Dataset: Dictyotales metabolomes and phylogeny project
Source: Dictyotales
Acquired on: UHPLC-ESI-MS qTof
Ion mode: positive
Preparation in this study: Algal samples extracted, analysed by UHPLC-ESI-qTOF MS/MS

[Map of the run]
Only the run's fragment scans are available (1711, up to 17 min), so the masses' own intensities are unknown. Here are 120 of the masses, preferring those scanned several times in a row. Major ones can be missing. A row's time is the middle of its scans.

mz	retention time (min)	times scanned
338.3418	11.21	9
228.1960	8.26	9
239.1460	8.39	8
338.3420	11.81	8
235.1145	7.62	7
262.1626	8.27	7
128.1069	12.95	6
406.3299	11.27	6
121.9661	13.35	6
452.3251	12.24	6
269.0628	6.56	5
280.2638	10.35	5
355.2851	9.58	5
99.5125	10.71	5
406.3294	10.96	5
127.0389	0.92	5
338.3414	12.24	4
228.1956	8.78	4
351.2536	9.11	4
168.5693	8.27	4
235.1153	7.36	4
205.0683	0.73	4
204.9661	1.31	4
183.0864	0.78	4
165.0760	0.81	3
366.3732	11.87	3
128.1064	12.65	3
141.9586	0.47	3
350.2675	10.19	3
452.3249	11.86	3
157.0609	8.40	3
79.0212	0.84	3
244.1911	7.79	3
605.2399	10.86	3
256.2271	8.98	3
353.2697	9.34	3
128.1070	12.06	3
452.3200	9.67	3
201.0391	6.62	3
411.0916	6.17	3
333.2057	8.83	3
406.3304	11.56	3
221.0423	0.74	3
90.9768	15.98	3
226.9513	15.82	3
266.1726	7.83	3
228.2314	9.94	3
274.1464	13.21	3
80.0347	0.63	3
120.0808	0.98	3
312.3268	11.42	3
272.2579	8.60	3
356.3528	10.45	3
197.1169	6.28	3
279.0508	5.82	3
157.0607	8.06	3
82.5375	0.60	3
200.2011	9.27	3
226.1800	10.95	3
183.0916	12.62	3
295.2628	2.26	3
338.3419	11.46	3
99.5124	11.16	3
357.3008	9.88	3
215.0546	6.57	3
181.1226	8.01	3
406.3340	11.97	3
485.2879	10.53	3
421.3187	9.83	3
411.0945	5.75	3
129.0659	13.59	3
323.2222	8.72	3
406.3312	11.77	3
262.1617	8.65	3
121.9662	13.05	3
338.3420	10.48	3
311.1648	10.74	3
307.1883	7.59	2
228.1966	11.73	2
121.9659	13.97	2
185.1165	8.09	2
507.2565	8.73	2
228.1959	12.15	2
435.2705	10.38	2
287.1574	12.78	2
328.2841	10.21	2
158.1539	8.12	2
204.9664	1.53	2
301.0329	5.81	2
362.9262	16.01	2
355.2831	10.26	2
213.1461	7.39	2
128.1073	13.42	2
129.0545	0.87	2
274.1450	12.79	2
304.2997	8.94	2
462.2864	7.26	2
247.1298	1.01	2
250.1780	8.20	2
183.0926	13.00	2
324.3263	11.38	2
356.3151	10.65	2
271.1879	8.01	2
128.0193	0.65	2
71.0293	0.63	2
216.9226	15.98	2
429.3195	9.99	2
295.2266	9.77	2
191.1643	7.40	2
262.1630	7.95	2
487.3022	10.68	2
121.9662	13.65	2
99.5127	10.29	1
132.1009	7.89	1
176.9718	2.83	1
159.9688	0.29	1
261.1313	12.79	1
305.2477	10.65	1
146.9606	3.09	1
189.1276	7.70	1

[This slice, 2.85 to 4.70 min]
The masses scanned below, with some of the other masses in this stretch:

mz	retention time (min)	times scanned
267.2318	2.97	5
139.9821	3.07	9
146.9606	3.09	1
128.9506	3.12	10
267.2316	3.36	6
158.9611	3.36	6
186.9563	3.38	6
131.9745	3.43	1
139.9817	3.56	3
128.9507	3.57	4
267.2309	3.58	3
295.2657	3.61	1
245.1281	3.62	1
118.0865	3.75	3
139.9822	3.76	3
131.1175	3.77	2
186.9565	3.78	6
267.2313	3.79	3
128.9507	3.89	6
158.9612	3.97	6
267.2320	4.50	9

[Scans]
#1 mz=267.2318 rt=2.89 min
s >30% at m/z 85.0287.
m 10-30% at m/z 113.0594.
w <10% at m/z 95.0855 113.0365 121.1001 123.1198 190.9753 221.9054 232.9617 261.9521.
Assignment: Ion C17H31O2+, likely [M+H]+ of C17H30O2; structure open. Likely class: Prenol lipids.
Peaks:
  m/z 113.0594 C6H9O2+
  m/z 95.0855 C7H11+
  m/z 85.0287 C4H5O2+
Chance of each structure for C17H30O2 [M+H]+:
  0.49 Hydroprene, CCOC(=O)C=C(C)C=CCC(C)CCCC(C)C
  0.51 none of these

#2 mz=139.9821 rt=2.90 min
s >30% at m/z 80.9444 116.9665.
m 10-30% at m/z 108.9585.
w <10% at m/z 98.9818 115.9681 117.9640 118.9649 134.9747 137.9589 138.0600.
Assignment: Reads as inorganic or metal-containing ion.

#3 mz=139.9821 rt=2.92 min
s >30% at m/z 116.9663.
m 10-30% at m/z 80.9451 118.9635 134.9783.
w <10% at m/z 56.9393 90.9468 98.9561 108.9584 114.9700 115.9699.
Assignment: Reads as inorganic or metal-containing ion.

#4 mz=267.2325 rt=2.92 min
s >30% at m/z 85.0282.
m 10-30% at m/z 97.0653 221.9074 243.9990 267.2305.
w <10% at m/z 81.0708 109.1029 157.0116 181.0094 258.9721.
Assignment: Ion C17H31O2+, likely [M+H]+ of C17H30O2; structure open. This scan alone may not settle the call.
Peaks:
  m/z 267.2305 precursor
  m/z 97.0653 C6H9O+
  m/z 85.0282 C4H5O2+
  m/z 81.0708 C6H9+
Chance of each structure for C17H30O2 [M+H]+:
  0.38 Hydroprene, CCOC(=O)C=C(C)C=CCC(C)CCCC(C)C
  0.03 2-dodecyl-3-methyl-2H-furan-5-one, CCCCCCCCCCCCC1OC(=O)C=C1C
  0.03 tridecyl but-3-ynoate, C#CCC(=O)OCCCCCCCCCCCCC
  0.56 none of these

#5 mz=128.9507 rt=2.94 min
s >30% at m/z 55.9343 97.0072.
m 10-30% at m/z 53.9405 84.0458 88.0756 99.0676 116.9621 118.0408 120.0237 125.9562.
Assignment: Ion formula probably C2H3Cl2O2+. This scan alone may not settle the call. Much of the strong signal is not assigned to this ion.

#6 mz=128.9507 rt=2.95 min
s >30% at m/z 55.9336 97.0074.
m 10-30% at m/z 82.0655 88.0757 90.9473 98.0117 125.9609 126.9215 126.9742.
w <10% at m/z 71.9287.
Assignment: Ion formula probably C2H3Cl2O2+. This scan alone may not settle the call. Much of the strong signal is not assigned to this ion.

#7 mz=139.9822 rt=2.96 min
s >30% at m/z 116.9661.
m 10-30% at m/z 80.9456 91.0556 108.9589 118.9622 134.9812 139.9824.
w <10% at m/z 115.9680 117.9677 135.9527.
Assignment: Reads as inorganic or metal-containing ion.

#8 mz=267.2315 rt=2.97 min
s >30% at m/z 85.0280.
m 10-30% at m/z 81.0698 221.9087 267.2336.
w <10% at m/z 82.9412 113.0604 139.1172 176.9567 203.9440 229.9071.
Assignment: Ion C17H31O2+, likely [M+H]+ of C17H30O2; structure open.
Peaks:
  m/z 267.2336 precursor
  m/z 113.0604 C6H9O2+
  m/z 85.0280 C4H5O2+
  m/z 81.0698 C6H9+
Chance of each structure for C17H30O2 [M+H]+:
  0.46 Hydroprene, CCOC(=O)C=C(C)C=CCC(C)CCCC(C)C
  0.04 2-dodecyl-3-methyl-2H-furan-5-one, CCCCCCCCCCCCC1OC(=O)C=C1C
  0.03 tridecyl but-3-ynoate, C#CCC(=O)OCCCCCCCCCCCCC
  0.47 none of these

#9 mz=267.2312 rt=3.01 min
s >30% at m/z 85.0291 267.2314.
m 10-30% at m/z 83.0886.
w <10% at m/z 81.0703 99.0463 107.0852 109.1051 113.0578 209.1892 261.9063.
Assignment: The ion is C17H31O2+.
Peaks:
  m/z 267.2314 precursor
  m/z 209.1892 C14H25O+
  m/z 107.0852 C8H11+
  m/z 85.0291 C4H5O2+
  m/z 81.0703 C6H9+
Chance of each structure for C17H30O2 [M+H]+:
  0.24 Hydroprene, CCOC(=O)C=C(C)C=CCC(C)CCCC(C)C
  0.76 none of these

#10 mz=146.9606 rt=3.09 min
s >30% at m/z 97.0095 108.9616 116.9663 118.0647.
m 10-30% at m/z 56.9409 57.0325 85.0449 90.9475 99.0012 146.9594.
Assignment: Ion formula probably C2H5Cl2O3+. Another ion of the same compound would help confirm this. Much of the strong signal is not assigned to this ion.

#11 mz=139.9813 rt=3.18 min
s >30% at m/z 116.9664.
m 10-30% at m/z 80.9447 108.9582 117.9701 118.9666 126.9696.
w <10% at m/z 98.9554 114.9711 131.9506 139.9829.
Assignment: Reads as inorganic or metal-containing ion.

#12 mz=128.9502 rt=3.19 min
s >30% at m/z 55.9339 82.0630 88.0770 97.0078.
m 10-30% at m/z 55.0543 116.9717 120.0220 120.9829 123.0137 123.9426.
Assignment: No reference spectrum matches. No confident formula.

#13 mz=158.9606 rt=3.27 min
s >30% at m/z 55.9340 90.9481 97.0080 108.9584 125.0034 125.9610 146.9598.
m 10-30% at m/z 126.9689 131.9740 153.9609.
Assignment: Reads as inorganic or metal-containing ion.

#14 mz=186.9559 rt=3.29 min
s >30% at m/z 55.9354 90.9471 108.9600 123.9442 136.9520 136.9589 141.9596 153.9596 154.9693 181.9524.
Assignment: Reads as inorganic or metal-containing ion.

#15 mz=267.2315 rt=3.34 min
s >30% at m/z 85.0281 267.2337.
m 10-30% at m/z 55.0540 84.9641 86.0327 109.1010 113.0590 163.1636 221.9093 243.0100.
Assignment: The ion is C17H31O2+. Likely class: Prenol lipids.
Peaks:
  m/z 267.2337 precursor
  m/z 113.0590 C6H9O2+
  m/z 109.1010 C8H13+
  m/z 85.0281 C4H5O2+
  m/z 55.0540 C4H7+
Chance of each structure for C17H30O2 [M+H]+:
  0.49 Hydroprene, CCOC(=O)C=C(C)C=CCC(C)CCCC(C)C
  0.03 1-(3,5-dimethylcyclohexyl)cyclooctane-1-carboxylic acid, CC1CC(C)CC(C2(C(=O)O)CCCCCCC2)C1
  0.48 none of these

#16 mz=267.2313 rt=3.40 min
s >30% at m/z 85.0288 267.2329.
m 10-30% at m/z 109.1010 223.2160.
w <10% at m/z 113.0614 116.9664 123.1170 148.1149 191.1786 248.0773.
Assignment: The ion is C17H31O2+.
Peaks:
  m/z 267.2329 precursor
  m/z 191.1786 C14H23+
  m/z 123.1170 C9H15+
  m/z 109.1010 C8H13+
  m/z 85.0288 C4H5O2+
Chance of each structure for C17H30O2 [M+H]+:
  0.46 Hydroprene, CCOC(=O)C=C(C)C=CCC(C)CCCC(C)C
  0.04 ethyl 3,7,10,10-tetramethylundeca-2,4-dienoate, CCOC(=O)C=C(C)C=CCC(C)CCC(C)(C)C
  0.04 propan-2-yl 3,7,10-trimethylundeca-2,4-dienoate, CC(C=CCC(C)CCC(C)C)=CC(=O)OC(C)C
  0.46 none of these

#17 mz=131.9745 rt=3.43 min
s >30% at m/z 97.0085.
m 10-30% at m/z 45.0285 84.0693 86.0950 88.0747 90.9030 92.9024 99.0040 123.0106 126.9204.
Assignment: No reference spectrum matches. No confident formula.

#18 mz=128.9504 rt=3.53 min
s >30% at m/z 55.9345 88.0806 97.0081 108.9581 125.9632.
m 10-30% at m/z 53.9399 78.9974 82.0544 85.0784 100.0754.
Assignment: Ion formula probably C2H3Cl2O2+. Much of the strong signal is not assigned to this ion.

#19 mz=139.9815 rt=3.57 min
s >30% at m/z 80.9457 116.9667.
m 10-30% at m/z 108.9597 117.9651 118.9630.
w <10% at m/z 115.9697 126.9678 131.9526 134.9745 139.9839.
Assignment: Reads as inorganic or metal-containing ion.

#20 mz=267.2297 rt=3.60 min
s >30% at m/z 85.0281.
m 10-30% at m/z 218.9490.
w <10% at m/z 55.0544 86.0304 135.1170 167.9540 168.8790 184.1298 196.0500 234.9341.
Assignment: The ion is C17H31O2+. This scan alone may not settle the call.
Peaks:
  m/z 135.1170 C10H15+
  m/z 85.0281 C4H5O2+
  m/z 55.0544 C4H7+
Chance of each structure for C17H30O2 [M+H]+:
  0.38 Hydroprene, CCOC(=O)C=C(C)C=CCC(C)CCCC(C)C
  0.62 none of these

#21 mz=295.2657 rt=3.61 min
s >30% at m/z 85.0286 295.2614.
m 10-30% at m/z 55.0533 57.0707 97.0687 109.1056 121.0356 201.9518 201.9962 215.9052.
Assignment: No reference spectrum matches. No confident formula. By mass alone: 85.0286 C4H5O2+, 57.0707 C4H9+, 55.0533 C4H7+.

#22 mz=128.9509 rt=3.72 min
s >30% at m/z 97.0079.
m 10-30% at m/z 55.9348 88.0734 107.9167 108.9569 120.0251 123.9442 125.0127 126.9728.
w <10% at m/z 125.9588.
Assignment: Ion formula probably C2H3Cl2O2+. This scan alone may not settle the call. Much of the strong signal is not assigned to this ion.

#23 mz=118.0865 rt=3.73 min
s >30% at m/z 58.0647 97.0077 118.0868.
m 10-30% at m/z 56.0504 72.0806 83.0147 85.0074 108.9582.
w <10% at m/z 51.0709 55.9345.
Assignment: Ion formula probably C5H12NO2+.
Peaks:
  m/z 118.0868 precursor
  m/z 72.0806 C4H10N+
  m/z 58.0647 C3H8N+
  m/z 56.0504 C3H6N+

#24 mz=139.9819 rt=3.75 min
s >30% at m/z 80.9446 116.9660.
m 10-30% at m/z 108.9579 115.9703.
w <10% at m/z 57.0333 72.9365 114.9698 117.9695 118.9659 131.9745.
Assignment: Reads as inorganic or metal-containing ion.

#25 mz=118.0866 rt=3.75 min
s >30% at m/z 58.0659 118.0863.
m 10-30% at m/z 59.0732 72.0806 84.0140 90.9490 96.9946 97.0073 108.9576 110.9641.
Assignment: The ion is C5H12NO2+.

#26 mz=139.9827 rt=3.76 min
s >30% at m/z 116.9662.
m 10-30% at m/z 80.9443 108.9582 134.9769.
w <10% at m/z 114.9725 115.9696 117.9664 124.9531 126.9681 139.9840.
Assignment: Reads as inorganic or metal-containing ion.

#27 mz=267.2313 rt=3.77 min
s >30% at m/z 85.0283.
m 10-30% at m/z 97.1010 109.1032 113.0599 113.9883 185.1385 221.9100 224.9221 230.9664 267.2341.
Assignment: The ion is C17H31O2+.

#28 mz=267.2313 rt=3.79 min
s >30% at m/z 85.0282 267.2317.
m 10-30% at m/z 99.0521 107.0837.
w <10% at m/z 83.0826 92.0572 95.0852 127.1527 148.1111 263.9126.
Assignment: Ion C17H31O2+, likely [M+H]+ of C17H30O2; structure open.
Peaks:
  m/z 267.2317 precursor
  m/z 95.0852 C7H11+
  m/z 85.0282 C4H5O2+
Chance of each structure for C17H30O2 [M+H]+:
  0.46 Hydroprene, CCOC(=O)C=C(C)C=CCC(C)CCCC(C)C
  0.05 CCCCCCCC1(C)CCC2C(C1)OC(=O)C2C
  0.49 none of these

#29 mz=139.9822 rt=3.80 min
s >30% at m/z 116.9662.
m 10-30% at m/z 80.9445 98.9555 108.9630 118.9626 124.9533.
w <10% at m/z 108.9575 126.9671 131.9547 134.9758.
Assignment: Reads as inorganic or metal-containing ion.

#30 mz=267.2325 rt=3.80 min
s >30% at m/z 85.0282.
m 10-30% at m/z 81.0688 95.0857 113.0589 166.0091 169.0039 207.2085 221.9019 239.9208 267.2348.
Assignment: The ion is C17H31O2+. This scan alone may not settle the call.
Peaks:
  m/z 267.2348 precursor
  m/z 113.0589 C6H9O2+
  m/z 95.0857 C7H11+
  m/z 85.0282 C4H5O2+
Chance of each structure for C17H30O2 [M+H]+:
  0.29 Hydroprene, CCOC(=O)C=C(C)C=CCC(C)CCCC(C)C
  0.07 [(2Z)-3,7-dimethylocta-2,6-dienyl] 4-methylhexanoate, CCC(C)CCC(=O)OCC=C(C)CCC=C(C)C
  0.64 none of these

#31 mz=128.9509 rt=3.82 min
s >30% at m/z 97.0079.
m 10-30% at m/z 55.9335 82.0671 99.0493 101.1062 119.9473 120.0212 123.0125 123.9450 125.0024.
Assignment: Ion formula probably C2H3Cl2O2+. This scan alone may not settle the call. Much of the strong signal is not assigned to this ion.

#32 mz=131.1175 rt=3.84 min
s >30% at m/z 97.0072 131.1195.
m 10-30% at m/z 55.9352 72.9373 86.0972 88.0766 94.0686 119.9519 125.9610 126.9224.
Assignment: Ion formula probably C6H15N2O+. Much of the strong signal is not assigned to this ion.

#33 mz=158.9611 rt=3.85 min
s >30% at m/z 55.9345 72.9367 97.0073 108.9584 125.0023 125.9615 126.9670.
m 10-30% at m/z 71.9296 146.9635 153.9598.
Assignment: Reads as inorganic or metal-containing ion.

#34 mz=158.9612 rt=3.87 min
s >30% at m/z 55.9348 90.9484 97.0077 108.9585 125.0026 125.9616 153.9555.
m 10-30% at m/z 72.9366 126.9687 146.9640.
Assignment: Reads as inorganic or metal-containing ion.

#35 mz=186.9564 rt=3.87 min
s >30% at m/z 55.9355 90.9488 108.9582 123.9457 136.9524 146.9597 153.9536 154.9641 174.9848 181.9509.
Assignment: Reads as inorganic or metal-containing ion.

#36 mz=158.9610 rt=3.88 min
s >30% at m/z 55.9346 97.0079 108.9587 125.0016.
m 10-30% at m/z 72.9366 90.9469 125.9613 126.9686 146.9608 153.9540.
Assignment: Reads as inorganic or metal-containing ion.

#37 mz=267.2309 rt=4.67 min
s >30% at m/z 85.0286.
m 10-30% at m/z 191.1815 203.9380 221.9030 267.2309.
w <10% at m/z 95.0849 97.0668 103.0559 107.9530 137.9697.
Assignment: The ion is C17H31O2+.
Peaks:
  m/z 267.2309 precursor
  m/z 95.0849 C7H11+
  m/z 85.0286 C4H5O2+
Chance of each structure for C17H30O2 [M+H]+:
  0.46 Hydroprene, CCOC(=O)C=C(C)C=CCC(C)CCCC(C)C
  0.54 none of these

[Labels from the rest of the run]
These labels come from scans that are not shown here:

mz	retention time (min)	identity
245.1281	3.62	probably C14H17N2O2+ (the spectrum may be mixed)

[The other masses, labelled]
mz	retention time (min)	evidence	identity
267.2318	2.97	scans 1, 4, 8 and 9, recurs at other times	probably C17H30O2 [M+H]+ (perhaps background, or a peak's tail)
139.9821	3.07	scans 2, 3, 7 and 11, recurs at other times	probably an inorganic or metal-containing ion (perhaps background, or a peak's tail)
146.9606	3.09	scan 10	tentatively C2H5Cl2O3+ (the spectrum may be mixed)
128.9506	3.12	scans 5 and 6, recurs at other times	tentatively C2H3Cl2O2+ (the spectrum may be mixed) (perhaps background, or a peak's tail)
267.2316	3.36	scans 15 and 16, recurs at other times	C17H31O2+ (perhaps background, or a peak's tail)
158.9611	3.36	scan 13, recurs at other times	probably an inorganic or metal-containing ion (perhaps background, or a peak's tail)
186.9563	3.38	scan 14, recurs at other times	probably an inorganic or metal-containing ion (perhaps background, or a peak's tail)
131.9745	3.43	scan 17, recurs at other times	unlabelled (perhaps background, or a peak's tail)
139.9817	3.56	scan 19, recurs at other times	probably an inorganic or metal-containing ion (perhaps background, or a peak's tail)
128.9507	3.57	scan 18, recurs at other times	tentatively C2H3Cl2O2+ (the spectrum may be mixed) (perhaps background, or a peak's tail)
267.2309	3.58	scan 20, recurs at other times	probably C17H31O2+ (perhaps background, or a peak's tail)
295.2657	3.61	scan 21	unlabelled
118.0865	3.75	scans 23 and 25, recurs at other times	tentatively C5H12NO2+ (perhaps background, or a peak's tail)
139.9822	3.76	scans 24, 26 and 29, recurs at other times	probably an inorganic or metal-containing ion (perhaps background, or a peak's tail)
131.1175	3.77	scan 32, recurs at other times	tentatively C6H15N2O+ (the spectrum may be mixed) (perhaps background, or a peak's tail)
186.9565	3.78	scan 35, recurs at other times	probably an inorganic or metal-containing ion (perhaps background, or a peak's tail)
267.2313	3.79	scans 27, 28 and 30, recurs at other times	probably C17H30O2 [M+H]+ (perhaps background, or a peak's tail)
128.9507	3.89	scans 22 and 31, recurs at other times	tentatively C2H3Cl2O2+ (the spectrum may be mixed) (perhaps background, or a peak's tail)
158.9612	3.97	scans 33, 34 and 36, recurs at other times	probably an inorganic or metal-containing ion (perhaps background, or a peak's tail)
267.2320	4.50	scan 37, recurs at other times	C17H31O2+ (perhaps background, or a peak's tail)